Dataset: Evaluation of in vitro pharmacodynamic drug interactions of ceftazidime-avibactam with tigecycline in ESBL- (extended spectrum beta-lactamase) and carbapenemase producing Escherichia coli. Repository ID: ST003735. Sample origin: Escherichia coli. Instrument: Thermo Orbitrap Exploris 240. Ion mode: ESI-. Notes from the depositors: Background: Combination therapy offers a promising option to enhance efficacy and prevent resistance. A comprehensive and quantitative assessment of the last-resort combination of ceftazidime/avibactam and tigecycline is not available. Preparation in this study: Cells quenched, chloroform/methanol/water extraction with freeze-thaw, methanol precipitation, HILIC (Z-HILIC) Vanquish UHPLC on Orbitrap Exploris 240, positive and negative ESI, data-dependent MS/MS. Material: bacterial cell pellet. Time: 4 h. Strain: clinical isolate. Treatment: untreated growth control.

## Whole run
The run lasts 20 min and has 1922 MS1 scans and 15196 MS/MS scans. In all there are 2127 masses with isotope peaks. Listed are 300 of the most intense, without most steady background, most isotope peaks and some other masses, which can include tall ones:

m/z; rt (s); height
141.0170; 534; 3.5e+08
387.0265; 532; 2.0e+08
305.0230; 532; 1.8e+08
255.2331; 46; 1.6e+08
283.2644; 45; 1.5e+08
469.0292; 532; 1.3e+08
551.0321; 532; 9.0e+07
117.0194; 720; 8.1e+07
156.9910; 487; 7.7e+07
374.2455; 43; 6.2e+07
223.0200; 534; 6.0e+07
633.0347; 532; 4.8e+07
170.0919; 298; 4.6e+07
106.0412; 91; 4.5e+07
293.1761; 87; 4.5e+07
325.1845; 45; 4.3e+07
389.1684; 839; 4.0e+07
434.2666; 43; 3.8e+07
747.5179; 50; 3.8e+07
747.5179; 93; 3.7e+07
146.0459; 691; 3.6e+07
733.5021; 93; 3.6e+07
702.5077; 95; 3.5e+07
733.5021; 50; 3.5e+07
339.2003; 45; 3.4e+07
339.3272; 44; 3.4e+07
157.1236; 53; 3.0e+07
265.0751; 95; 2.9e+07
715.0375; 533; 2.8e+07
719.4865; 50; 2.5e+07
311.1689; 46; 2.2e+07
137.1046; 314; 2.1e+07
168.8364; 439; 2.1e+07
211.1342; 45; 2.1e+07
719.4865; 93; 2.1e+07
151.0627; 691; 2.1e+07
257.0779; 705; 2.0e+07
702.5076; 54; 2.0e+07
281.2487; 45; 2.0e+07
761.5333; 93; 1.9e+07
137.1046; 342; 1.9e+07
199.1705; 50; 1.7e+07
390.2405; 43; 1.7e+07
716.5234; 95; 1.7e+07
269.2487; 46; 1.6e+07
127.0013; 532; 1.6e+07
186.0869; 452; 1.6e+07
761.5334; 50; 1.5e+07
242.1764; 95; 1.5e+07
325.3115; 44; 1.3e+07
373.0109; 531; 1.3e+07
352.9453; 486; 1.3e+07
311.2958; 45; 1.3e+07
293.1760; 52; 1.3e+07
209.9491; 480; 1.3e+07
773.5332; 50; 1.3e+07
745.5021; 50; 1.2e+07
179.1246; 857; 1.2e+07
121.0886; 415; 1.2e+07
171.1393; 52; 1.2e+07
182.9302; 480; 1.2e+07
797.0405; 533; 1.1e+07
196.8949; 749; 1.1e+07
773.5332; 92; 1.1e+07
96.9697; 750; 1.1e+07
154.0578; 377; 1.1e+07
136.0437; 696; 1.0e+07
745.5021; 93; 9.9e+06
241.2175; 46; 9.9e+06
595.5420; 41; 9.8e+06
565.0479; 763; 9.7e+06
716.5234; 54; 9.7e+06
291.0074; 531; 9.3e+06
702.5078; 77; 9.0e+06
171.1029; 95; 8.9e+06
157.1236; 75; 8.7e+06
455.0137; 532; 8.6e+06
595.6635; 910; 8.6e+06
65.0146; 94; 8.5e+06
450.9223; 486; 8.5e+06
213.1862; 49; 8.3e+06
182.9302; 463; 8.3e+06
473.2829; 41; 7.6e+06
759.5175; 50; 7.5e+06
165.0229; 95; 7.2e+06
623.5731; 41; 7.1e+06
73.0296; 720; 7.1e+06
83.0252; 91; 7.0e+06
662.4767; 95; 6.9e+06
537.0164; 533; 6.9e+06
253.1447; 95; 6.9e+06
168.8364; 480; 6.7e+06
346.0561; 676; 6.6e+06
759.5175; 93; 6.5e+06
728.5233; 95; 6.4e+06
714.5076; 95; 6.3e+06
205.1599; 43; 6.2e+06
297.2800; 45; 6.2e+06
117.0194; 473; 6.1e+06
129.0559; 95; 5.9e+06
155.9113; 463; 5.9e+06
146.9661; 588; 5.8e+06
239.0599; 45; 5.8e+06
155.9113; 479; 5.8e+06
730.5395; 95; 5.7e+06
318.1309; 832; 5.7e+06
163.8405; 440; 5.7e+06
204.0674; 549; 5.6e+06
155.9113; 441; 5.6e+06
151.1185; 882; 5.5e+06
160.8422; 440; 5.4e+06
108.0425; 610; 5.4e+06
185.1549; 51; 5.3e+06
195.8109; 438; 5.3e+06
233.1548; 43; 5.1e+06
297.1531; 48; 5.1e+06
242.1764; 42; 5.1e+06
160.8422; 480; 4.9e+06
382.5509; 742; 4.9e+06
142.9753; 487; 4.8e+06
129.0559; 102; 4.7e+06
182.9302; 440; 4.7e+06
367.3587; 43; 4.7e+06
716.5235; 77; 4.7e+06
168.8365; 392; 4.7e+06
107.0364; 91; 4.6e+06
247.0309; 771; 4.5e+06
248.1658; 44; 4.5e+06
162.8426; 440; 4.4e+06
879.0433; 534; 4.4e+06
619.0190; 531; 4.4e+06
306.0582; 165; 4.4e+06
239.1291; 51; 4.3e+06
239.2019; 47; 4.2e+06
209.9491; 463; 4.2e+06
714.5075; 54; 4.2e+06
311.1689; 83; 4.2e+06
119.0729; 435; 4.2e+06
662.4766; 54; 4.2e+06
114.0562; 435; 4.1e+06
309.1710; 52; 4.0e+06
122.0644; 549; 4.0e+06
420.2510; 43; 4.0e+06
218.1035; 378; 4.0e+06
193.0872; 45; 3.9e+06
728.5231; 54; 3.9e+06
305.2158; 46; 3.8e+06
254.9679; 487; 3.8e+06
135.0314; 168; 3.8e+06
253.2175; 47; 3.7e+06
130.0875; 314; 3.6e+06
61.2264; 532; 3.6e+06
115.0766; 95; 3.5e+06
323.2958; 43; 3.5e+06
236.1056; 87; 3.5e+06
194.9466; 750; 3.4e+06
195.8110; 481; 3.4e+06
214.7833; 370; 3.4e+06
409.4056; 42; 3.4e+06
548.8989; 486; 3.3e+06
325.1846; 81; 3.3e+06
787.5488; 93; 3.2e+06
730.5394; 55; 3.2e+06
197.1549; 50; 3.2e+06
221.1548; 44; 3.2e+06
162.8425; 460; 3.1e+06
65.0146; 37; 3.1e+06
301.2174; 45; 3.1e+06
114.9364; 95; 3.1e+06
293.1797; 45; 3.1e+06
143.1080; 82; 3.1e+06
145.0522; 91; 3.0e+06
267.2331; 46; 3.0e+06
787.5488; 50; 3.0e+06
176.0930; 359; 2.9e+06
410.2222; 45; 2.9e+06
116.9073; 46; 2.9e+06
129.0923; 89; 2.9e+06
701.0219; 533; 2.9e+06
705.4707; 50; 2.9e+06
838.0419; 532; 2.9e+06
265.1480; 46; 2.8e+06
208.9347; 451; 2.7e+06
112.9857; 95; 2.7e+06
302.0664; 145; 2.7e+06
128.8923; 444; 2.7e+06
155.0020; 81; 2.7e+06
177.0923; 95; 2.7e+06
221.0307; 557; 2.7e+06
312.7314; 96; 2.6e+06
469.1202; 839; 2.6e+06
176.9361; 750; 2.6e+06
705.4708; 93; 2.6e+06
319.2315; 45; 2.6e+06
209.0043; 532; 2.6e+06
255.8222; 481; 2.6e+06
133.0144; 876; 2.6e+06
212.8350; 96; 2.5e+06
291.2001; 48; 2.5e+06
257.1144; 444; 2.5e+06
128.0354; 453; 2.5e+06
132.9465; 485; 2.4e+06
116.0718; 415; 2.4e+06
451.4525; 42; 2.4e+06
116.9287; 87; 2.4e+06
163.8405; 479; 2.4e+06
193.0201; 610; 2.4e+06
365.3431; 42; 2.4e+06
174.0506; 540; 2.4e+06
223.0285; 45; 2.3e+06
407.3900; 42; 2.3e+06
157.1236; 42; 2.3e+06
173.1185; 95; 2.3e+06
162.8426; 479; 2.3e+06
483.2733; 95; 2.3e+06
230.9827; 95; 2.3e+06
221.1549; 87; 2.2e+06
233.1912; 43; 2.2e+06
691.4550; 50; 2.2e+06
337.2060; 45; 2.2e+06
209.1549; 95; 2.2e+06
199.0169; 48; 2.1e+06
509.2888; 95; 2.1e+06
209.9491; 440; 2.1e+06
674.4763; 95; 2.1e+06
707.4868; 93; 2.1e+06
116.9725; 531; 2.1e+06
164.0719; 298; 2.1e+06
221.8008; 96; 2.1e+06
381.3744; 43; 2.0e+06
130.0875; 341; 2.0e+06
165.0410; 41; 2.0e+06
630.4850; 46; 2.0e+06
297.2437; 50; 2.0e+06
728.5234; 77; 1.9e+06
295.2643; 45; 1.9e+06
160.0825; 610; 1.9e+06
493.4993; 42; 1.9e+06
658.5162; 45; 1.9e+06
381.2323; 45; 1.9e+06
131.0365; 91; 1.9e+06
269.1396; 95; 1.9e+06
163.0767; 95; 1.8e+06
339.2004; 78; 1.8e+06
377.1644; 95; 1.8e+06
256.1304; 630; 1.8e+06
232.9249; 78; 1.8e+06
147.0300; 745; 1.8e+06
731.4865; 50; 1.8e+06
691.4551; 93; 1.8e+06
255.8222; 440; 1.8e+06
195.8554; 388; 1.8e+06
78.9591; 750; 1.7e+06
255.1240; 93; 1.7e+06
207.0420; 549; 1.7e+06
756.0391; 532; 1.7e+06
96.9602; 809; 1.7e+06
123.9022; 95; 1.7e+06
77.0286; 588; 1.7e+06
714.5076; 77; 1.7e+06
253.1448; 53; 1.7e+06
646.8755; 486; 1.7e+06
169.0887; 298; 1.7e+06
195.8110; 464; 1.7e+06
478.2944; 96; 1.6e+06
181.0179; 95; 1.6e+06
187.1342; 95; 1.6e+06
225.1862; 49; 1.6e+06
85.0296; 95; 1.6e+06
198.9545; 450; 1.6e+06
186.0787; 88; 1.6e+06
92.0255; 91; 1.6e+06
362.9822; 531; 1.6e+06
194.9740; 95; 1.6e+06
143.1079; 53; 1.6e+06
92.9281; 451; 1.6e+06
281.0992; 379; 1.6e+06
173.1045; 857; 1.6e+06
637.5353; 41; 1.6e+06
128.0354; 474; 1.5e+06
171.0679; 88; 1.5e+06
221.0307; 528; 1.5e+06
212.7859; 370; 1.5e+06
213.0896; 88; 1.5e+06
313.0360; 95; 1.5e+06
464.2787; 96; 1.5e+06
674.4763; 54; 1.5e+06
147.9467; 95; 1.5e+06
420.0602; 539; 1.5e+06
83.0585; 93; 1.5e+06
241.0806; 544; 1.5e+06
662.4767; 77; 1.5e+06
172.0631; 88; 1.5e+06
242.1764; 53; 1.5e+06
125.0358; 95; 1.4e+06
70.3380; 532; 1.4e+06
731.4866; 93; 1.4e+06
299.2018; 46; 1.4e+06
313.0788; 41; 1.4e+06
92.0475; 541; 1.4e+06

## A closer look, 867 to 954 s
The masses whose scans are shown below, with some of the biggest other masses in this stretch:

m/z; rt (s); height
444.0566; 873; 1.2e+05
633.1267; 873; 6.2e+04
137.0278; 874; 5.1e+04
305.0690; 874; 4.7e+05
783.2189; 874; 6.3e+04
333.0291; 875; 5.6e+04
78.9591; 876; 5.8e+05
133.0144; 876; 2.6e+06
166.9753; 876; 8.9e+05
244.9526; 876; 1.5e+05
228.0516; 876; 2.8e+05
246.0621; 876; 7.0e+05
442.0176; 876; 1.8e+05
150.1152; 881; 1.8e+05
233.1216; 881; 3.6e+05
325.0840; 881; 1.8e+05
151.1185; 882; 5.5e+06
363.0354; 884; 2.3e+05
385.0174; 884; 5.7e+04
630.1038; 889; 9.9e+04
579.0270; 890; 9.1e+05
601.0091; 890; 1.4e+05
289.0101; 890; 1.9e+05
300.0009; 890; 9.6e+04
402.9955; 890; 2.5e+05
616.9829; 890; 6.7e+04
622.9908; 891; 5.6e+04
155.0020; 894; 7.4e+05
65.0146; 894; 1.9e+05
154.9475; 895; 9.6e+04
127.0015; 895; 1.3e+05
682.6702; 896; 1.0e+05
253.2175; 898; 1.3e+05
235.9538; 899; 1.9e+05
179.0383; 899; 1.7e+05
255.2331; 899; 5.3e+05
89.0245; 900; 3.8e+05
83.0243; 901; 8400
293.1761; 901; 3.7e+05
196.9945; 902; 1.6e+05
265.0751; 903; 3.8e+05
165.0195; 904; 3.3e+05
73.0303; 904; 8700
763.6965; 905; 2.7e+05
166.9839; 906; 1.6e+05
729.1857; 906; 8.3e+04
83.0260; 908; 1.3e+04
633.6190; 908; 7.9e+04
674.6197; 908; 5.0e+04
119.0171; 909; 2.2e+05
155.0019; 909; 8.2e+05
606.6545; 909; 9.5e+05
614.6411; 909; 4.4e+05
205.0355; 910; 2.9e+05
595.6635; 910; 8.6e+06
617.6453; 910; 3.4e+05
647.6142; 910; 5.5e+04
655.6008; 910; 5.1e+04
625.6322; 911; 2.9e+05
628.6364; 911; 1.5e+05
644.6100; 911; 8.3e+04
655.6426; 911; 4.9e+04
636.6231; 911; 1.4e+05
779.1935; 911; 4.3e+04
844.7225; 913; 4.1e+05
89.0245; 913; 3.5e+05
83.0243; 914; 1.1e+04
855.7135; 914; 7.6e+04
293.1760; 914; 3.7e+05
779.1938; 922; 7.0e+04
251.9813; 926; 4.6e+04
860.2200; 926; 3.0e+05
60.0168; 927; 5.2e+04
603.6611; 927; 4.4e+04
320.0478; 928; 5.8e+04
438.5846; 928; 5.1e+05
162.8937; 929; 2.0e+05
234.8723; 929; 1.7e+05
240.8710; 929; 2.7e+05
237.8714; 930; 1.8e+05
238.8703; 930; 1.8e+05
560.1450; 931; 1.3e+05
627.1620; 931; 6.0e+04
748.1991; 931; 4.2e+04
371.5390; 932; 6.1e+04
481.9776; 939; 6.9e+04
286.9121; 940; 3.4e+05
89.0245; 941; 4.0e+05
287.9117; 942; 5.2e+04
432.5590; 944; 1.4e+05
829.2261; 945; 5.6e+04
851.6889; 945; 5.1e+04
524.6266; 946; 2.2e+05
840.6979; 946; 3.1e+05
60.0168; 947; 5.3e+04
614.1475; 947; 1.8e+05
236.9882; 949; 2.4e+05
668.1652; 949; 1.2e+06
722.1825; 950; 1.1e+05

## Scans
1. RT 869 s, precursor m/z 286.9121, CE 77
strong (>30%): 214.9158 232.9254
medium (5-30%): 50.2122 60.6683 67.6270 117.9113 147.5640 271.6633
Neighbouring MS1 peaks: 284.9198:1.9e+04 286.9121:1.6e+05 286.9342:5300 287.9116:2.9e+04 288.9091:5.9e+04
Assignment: Reads as inorganic or metal-containing ion. A better scan would help confirm this. Confidence 0.78.

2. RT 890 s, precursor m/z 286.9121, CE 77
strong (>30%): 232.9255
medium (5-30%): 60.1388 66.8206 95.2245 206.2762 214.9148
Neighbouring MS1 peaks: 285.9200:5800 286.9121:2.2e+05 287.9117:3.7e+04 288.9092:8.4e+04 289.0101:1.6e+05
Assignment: Reads as inorganic or metal-containing ion. A better scan would help confirm this. Confidence 0.78.

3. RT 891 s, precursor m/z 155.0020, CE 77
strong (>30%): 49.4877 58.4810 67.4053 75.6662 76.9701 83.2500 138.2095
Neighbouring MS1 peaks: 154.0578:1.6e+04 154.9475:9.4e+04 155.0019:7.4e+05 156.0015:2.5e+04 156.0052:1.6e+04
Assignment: Ion formula probably C3H7O5S-. A better scan would help confirm this.

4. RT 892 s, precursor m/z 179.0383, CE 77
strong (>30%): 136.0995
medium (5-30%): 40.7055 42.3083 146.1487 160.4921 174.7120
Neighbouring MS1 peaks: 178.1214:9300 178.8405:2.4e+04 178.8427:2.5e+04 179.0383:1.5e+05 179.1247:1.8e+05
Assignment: Ion formula probably C6H11O4S-. Another ion of the same compound would help confirm this. Some main peaks are unassigned, so the spectrum may be mixed. The spectrum may be mixed.

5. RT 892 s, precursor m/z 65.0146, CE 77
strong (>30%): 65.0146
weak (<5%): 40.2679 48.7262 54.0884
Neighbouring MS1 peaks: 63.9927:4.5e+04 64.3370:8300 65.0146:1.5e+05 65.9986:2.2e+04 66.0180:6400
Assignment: Ion formula probably C3HN2-. A better scan would help confirm this.

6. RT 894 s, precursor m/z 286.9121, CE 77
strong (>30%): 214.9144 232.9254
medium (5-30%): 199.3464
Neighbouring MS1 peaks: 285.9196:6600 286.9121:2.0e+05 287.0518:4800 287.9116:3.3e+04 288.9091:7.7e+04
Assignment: Reads as inorganic or metal-containing ion. A better scan would help confirm this. Confidence 0.78.

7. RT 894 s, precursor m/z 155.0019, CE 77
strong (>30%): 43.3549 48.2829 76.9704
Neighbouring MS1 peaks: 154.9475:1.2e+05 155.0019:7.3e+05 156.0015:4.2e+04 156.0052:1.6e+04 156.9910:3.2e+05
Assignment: Ion formula probably C3H7O5S-. A better scan would help confirm this.

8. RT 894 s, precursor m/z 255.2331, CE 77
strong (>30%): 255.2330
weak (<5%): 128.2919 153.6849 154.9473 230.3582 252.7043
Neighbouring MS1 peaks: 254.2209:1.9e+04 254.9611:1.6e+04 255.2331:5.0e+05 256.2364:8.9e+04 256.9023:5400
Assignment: The ion is C16H31O2-. A better scan would help confirm this.

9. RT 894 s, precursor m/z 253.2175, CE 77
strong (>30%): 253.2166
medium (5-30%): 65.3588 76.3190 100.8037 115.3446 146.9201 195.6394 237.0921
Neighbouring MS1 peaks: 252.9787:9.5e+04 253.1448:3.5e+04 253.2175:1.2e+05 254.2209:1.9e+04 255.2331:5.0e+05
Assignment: The ion is C16H29O2-. A better scan would help confirm this. Some main peaks are unassigned, so the spectrum may be mixed. The spectrum may be mixed.

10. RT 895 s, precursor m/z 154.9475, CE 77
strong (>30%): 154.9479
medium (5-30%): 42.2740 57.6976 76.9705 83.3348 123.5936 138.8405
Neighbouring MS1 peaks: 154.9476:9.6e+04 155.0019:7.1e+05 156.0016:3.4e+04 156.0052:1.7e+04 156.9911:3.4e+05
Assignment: Ion formula probably C2H3O4S2-. A better scan would help confirm this. The spectrum may be mixed.

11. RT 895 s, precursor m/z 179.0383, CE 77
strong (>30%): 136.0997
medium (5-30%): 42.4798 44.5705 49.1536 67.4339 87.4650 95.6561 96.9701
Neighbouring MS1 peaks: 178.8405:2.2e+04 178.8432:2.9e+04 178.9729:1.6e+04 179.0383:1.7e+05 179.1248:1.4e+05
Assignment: Ion formula probably C6H11O4S-. Another ion of the same compound would help confirm this. Some main peaks are unassigned, so the spectrum may be mixed. The spectrum may be mixed.

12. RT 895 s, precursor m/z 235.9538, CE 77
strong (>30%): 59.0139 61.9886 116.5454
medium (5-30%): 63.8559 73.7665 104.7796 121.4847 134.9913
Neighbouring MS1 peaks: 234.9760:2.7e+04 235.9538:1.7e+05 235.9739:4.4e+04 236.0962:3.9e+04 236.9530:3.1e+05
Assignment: Reads as inorganic or metal-containing ion. A better scan would help confirm this. Confidence 0.78.

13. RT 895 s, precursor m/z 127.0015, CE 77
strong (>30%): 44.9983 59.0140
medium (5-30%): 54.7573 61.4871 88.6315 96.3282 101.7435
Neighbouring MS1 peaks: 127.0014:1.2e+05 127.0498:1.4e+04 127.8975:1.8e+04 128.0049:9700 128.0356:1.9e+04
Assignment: Likely salt cluster ion: C3H4O4Na-. Confidence 0.97.

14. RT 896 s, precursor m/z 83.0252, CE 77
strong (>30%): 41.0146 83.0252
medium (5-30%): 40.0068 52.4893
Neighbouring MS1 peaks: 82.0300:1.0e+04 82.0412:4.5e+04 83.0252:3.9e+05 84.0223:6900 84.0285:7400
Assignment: C3H3N2O-; most likely C3H4N2O as [M-H]-. No structure assigned. Confidence 0.98.
Candidates for C3H4N2O [M-H]-, with the chance of each:
N-cyanoacetamide, CC(=O)NC#N, p=0.45
something else, p=0.55

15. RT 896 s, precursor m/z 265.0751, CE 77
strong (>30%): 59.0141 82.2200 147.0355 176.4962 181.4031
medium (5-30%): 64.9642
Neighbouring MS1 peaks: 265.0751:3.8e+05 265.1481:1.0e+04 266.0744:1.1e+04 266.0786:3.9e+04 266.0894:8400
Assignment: Ion formula probably C10H17O6S-. A better scan would help confirm this. Some main peaks are unassigned, so the spectrum may be mixed.

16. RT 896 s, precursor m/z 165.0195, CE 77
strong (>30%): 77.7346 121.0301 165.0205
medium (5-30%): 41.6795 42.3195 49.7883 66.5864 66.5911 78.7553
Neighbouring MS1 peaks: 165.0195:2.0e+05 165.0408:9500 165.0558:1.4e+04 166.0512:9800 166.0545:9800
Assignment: The ion is C8H5O4-. A better scan would help confirm this. Some main peaks are unassigned, so the spectrum may be mixed.

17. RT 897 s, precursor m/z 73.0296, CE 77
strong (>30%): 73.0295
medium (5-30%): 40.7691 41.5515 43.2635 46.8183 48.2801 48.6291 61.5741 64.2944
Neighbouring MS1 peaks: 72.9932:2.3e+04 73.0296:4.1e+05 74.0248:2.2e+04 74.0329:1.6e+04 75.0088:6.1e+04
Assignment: The ion is C3H5O2-. A better scan would help confirm this.

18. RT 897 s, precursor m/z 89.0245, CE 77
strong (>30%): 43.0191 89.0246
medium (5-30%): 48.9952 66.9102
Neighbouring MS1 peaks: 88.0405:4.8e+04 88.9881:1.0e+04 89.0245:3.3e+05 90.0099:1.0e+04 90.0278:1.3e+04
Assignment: The ion is C3H5O3-. Confidence 1.00.
Fragment ions:
89.0246 C3H5O3- precursor
43.0191 C2H3O- (CH2O2 lost)

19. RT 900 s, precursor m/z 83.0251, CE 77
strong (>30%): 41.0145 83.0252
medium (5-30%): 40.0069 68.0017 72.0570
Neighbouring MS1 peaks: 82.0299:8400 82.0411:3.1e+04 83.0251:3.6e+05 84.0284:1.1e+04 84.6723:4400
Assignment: C3H3N2O-; most likely C3H4N2O as [M-H]-. No structure assigned. Confidence 0.99.
Fragment ions:
83.0252 C3H3N2O- precursor
68.0017 C2N2O-•
Candidates for C3H4N2O [M-H]-, with the chance of each:
N-cyanoacetamide, CC(=O)NC#N, p=0.43
something else, p=0.57

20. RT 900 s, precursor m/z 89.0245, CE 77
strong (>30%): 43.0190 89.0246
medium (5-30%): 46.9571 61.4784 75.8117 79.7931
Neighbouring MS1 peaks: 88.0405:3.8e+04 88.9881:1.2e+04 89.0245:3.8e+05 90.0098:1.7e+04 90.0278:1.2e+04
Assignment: The ion is C3H5O3-. Confidence 1.00.
Fragment ions:
89.0246 C3H5O3- precursor
43.0190 C2H3O- (CH2O2 lost)

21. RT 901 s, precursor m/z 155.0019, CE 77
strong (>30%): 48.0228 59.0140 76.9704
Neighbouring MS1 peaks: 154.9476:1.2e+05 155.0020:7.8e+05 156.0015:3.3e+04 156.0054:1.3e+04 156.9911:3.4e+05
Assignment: Ion formula probably C3H7O5S-. Confidence 0.89.
Fragment ions:
76.9704 CHO2S- (C2H6O3 lost)
59.0140 C2H3O2- (CH4O3S lost)

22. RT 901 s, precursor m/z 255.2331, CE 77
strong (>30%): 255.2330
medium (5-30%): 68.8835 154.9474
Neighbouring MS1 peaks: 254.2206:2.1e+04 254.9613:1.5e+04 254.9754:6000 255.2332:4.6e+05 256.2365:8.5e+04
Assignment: The ion is C16H31O2-. A better scan would help confirm this.

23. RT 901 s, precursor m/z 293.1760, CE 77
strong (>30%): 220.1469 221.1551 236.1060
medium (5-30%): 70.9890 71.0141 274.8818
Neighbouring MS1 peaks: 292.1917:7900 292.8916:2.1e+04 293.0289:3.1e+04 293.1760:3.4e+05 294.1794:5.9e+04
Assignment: The ion is best explained as C17H25O4-.
Fragment ions:
236.1060 C13H16O4-•
221.1551 C14H21O2- (C3H4O2 lost)
220.1469 C14H20O2-•
71.0141 C3H3O2-

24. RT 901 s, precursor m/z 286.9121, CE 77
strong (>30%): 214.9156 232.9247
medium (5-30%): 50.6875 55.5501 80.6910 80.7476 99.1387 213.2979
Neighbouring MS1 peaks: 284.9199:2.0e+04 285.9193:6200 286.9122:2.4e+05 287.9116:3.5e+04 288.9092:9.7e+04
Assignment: Reads as inorganic or metal-containing ion. A better scan would help confirm this. Confidence 0.78.

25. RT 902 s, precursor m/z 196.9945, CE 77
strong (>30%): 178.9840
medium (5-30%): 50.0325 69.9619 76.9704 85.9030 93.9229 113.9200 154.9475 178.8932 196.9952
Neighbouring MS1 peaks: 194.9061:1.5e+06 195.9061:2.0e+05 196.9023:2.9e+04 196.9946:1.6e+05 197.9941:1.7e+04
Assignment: Reads as inorganic or metal-containing ion. Confidence 0.80.

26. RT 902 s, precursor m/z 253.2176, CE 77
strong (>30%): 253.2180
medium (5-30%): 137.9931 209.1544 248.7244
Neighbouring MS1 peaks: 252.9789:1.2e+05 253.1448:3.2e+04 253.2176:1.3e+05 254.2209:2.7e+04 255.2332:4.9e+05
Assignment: A weak lead: FA 16:1, C16H30O2, [M-H]-. The spectrum may be mixed.

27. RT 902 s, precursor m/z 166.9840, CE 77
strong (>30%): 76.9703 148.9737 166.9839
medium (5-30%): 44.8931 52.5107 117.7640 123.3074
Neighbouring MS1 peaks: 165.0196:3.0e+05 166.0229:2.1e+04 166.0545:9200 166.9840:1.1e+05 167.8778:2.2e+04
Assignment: Reads as inorganic or metal-containing ion. Confidence 0.80.

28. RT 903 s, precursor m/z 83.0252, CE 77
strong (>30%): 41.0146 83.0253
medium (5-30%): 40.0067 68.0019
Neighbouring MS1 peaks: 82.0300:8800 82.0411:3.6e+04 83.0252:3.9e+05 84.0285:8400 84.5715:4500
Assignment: C3H3N2O-; most likely C3H4N2O as [M-H]-. No structure assigned. Confidence 0.99.
Fragment ions:
83.0253 C3H3N2O- precursor
68.0019 C2N2O-•
Candidates for C3H4N2O [M-H]-, with the chance of each:
N-cyanoacetamide, CC(=O)NC#N, p=0.43
something else, p=0.57

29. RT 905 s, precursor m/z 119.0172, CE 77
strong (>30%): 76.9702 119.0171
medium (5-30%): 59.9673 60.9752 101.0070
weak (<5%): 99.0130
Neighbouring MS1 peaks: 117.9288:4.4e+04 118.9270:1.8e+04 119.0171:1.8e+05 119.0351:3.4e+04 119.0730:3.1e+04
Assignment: Ion formula probably C4H7O2S-. Confidence 0.51. Class: Sulfonyls.
Fragment ions:
119.0171 C4H7O2S- precursor
101.0070 C4H5OS- (H2O lost)
76.9702 CHO2S- (C3H6 lost)
60.9752 CHOS- (C3H6O lost)

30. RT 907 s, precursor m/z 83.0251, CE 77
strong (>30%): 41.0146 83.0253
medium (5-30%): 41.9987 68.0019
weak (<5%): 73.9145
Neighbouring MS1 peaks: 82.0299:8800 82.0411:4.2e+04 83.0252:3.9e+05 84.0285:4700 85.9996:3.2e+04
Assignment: C3H3N2O-; most likely C3H4N2O as [M-H]-. No structure assigned. Confidence 0.99.
Fragment ions:
83.0253 C3H3N2O- precursor
68.0019 C2N2O-•
41.9987 CNO- (C2H3N lost)
Candidates for C3H4N2O [M-H]-, with the chance of each:
N-cyanoacetamide, CC(=O)NC#N, p=0.37
something else, p=0.63

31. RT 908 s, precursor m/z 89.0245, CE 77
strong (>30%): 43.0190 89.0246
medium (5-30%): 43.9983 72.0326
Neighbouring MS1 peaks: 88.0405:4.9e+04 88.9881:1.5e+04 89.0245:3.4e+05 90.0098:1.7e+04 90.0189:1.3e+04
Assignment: The ion is C3H5O3-. Confidence 1.00.
Fragment ions:
89.0246 C3H5O3- precursor
43.0190 C2H3O- (CH2O2 lost)

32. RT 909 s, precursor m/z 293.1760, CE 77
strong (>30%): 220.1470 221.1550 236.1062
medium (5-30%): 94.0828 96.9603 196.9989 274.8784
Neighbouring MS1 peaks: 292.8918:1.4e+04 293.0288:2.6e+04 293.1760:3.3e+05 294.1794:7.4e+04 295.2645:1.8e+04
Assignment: Level 4: C17H25O4-.
Fragment ions:
236.1062 C13H16O4-•
221.1550 C14H21O2- (C3H4O2 lost)
220.1470 C14H20O2-•

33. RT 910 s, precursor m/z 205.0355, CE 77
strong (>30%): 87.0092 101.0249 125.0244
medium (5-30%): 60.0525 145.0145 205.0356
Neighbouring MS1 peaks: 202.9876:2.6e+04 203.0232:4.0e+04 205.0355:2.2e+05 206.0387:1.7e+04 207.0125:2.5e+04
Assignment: The ion is C7H9O7-. Confidence 1.00. Class: Carboxylic acids and derivatives.
Fragment ions:
205.0356 C7H9O7- precursor
145.0145 C5H5O5- (C2H4O2 lost)
125.0244 C6H5O3- (CH4O4 lost)
101.0249 C4H5O3-
87.0092 C3H3O3-

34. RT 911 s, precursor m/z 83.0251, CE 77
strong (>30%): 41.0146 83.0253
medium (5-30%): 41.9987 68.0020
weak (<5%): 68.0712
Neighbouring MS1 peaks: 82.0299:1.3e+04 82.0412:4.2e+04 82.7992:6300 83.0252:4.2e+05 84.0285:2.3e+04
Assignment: C3H3N2O-; most likely C3H4N2O as [M-H]-. No structure assigned. Confidence 0.99.
Fragment ions:
83.0253 C3H3N2O- precursor
68.0020 C2N2O-•
41.9987 CNO- (C2H3N lost)
Candidates for C3H4N2O [M-H]-, with the chance of each:
N-cyanoacetamide, CC(=O)NC#N, p=0.37
something else, p=0.63

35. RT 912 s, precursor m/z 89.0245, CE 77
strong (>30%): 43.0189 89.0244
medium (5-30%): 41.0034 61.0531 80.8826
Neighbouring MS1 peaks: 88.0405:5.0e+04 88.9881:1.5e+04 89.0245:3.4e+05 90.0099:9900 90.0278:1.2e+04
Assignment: The ion is C3H5O3-. Confidence 1.00.
Fragment ions:
89.0244 C3H5O3- precursor
43.0189 C2H3O- (CH2O2 lost)
41.0034 C2HO- (CH4O2 lost)

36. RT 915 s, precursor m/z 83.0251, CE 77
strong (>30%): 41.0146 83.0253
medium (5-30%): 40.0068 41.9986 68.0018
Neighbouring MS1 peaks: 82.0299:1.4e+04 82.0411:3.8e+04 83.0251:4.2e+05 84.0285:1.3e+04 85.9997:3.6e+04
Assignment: C3H3N2O-; most likely C3H4N2O as [M-H]-. No structure assigned. Confidence 0.99.
Fragment ions:
83.0253 C3H3N2O- precursor
68.0018 C2N2O-•
41.9986 CNO- (C2H3N lost)
Candidates for C3H4N2O [M-H]-, with the chance of each:
N-cyanoacetamide, CC(=O)NC#N, p=0.43
something else, p=0.57

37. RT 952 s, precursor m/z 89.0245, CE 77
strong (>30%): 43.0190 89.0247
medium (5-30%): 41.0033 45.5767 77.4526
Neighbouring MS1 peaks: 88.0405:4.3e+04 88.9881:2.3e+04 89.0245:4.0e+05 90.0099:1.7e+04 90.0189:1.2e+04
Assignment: The ion is C3H5O3-. Confidence 1.00.
Fragment ions:
89.0247 C3H5O3- precursor
43.0190 C2H3O- (CH2O2 lost)
41.0033 C2HO- (CH4O2 lost)

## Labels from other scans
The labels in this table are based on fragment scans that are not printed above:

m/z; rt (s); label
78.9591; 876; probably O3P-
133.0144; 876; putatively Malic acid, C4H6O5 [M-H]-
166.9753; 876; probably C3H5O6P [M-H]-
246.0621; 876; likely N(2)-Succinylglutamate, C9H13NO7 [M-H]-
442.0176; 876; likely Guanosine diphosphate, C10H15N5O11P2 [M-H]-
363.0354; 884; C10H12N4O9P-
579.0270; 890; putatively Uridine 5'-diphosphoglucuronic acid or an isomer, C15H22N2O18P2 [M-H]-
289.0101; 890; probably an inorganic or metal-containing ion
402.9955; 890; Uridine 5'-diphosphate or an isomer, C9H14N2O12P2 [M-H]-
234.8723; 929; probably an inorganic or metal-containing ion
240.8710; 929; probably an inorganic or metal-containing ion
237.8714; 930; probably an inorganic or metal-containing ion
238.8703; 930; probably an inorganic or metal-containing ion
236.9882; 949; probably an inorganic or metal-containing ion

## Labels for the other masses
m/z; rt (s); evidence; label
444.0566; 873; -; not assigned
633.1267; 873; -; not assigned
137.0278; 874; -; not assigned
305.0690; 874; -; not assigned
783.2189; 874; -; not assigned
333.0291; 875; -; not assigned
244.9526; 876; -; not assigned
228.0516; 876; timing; probably [M-H-H2O]- of the molecule that gives 246.0621 (likely N(2)-Succinylglutamate)
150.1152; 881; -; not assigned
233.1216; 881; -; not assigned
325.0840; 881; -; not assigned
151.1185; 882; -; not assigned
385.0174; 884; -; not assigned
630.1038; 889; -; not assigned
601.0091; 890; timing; probably [M+Na-2H]- of the molecule that gives 579.0270 (putatively Uridine 5'-diphosphoglucuronic acid or an isomer)
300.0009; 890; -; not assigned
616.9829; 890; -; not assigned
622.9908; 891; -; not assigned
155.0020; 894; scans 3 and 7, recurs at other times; tentatively C3H7O5S- (perhaps background, or a peak's tail)
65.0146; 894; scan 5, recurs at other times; tentatively C3HN2- (perhaps background, or a peak's tail)
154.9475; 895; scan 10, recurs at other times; tentatively C2H3O4S2- (the spectrum may be mixed) (perhaps background, or a peak's tail)
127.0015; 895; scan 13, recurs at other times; probably a salt cluster ion (perhaps background, or a peak's tail)
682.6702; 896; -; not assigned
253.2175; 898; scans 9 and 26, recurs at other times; tentatively FA 16:1, C16H30O2 [M-H]- (the spectrum may be mixed) (perhaps background, or a peak's tail)
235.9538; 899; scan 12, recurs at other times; probably an inorganic or metal-containing ion (perhaps background, or a peak's tail)
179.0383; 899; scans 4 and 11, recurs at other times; tentatively C6H11O4S- (the spectrum may be mixed) (perhaps background, or a peak's tail)
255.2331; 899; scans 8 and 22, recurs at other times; probably C16H31O2- (perhaps background, or a peak's tail)
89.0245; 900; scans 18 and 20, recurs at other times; C3H5O3- (perhaps background, or a peak's tail)
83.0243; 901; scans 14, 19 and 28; probably C3H4N2O [M-H]-
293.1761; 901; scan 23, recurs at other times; C17H25O4- (perhaps background, or a peak's tail)
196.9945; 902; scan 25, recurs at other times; probably an inorganic or metal-containing ion (perhaps background, or a peak's tail)
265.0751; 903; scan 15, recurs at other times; tentatively C10H17O6S- (the spectrum may be mixed) (perhaps background, or a peak's tail)
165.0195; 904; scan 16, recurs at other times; probably C8H5O4- (the spectrum may be mixed) (perhaps background, or a peak's tail)
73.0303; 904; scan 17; probably C3H5O2-
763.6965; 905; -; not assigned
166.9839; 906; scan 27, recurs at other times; probably an inorganic or metal-containing ion (perhaps background, or a peak's tail)
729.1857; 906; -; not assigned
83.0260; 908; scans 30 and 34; probably C3H4N2O [M-H]-
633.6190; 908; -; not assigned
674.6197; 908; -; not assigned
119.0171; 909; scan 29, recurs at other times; tentatively C4H7O2S- (perhaps background, or a peak's tail)
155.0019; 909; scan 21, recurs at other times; tentatively C3H7O5S- (perhaps background, or a peak's tail)
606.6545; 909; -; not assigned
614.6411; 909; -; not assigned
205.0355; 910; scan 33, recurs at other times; C7H9O7- (perhaps background, or a peak's tail)
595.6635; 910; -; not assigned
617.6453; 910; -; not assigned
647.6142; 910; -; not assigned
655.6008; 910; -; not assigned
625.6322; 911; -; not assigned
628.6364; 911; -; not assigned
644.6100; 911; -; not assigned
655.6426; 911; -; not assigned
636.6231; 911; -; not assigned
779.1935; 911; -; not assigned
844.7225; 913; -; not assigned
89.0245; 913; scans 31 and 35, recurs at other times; C3H5O3- (perhaps background, or a peak's tail)
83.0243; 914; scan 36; probably C3H4N2O [M-H]-
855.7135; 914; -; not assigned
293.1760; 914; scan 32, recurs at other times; C17H25O4- (perhaps background, or a peak's tail)
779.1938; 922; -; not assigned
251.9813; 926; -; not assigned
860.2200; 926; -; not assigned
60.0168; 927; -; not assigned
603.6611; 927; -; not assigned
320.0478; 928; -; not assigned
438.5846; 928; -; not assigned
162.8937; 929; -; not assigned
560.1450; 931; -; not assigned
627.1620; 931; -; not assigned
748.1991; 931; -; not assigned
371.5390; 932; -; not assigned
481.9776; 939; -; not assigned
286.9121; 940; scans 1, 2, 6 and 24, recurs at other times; probably an inorganic or metal-containing ion (perhaps background, or a peak's tail)
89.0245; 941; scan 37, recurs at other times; C3H5O3- (perhaps background, or a peak's tail)
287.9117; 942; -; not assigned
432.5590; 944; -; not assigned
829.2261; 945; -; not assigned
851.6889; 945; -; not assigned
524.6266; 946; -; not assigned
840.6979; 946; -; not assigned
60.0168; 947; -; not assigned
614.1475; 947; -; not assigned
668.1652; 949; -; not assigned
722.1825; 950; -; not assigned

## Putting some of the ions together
- At 876 s, 2 masses probably come from one molecule, likely N(2)-Succinylglutamate (C9H13NO7): 246.0621 [M-H]- and 228.0516 [M-H-H2O]-.
- At 890 s, 2 masses probably come from one molecule, putatively Uridine 5'-diphosphoglucuronic acid or an isomer (C15H22N2O18P2): 579.0270 [M-H]- and 601.0091 [M+Na-2H]-.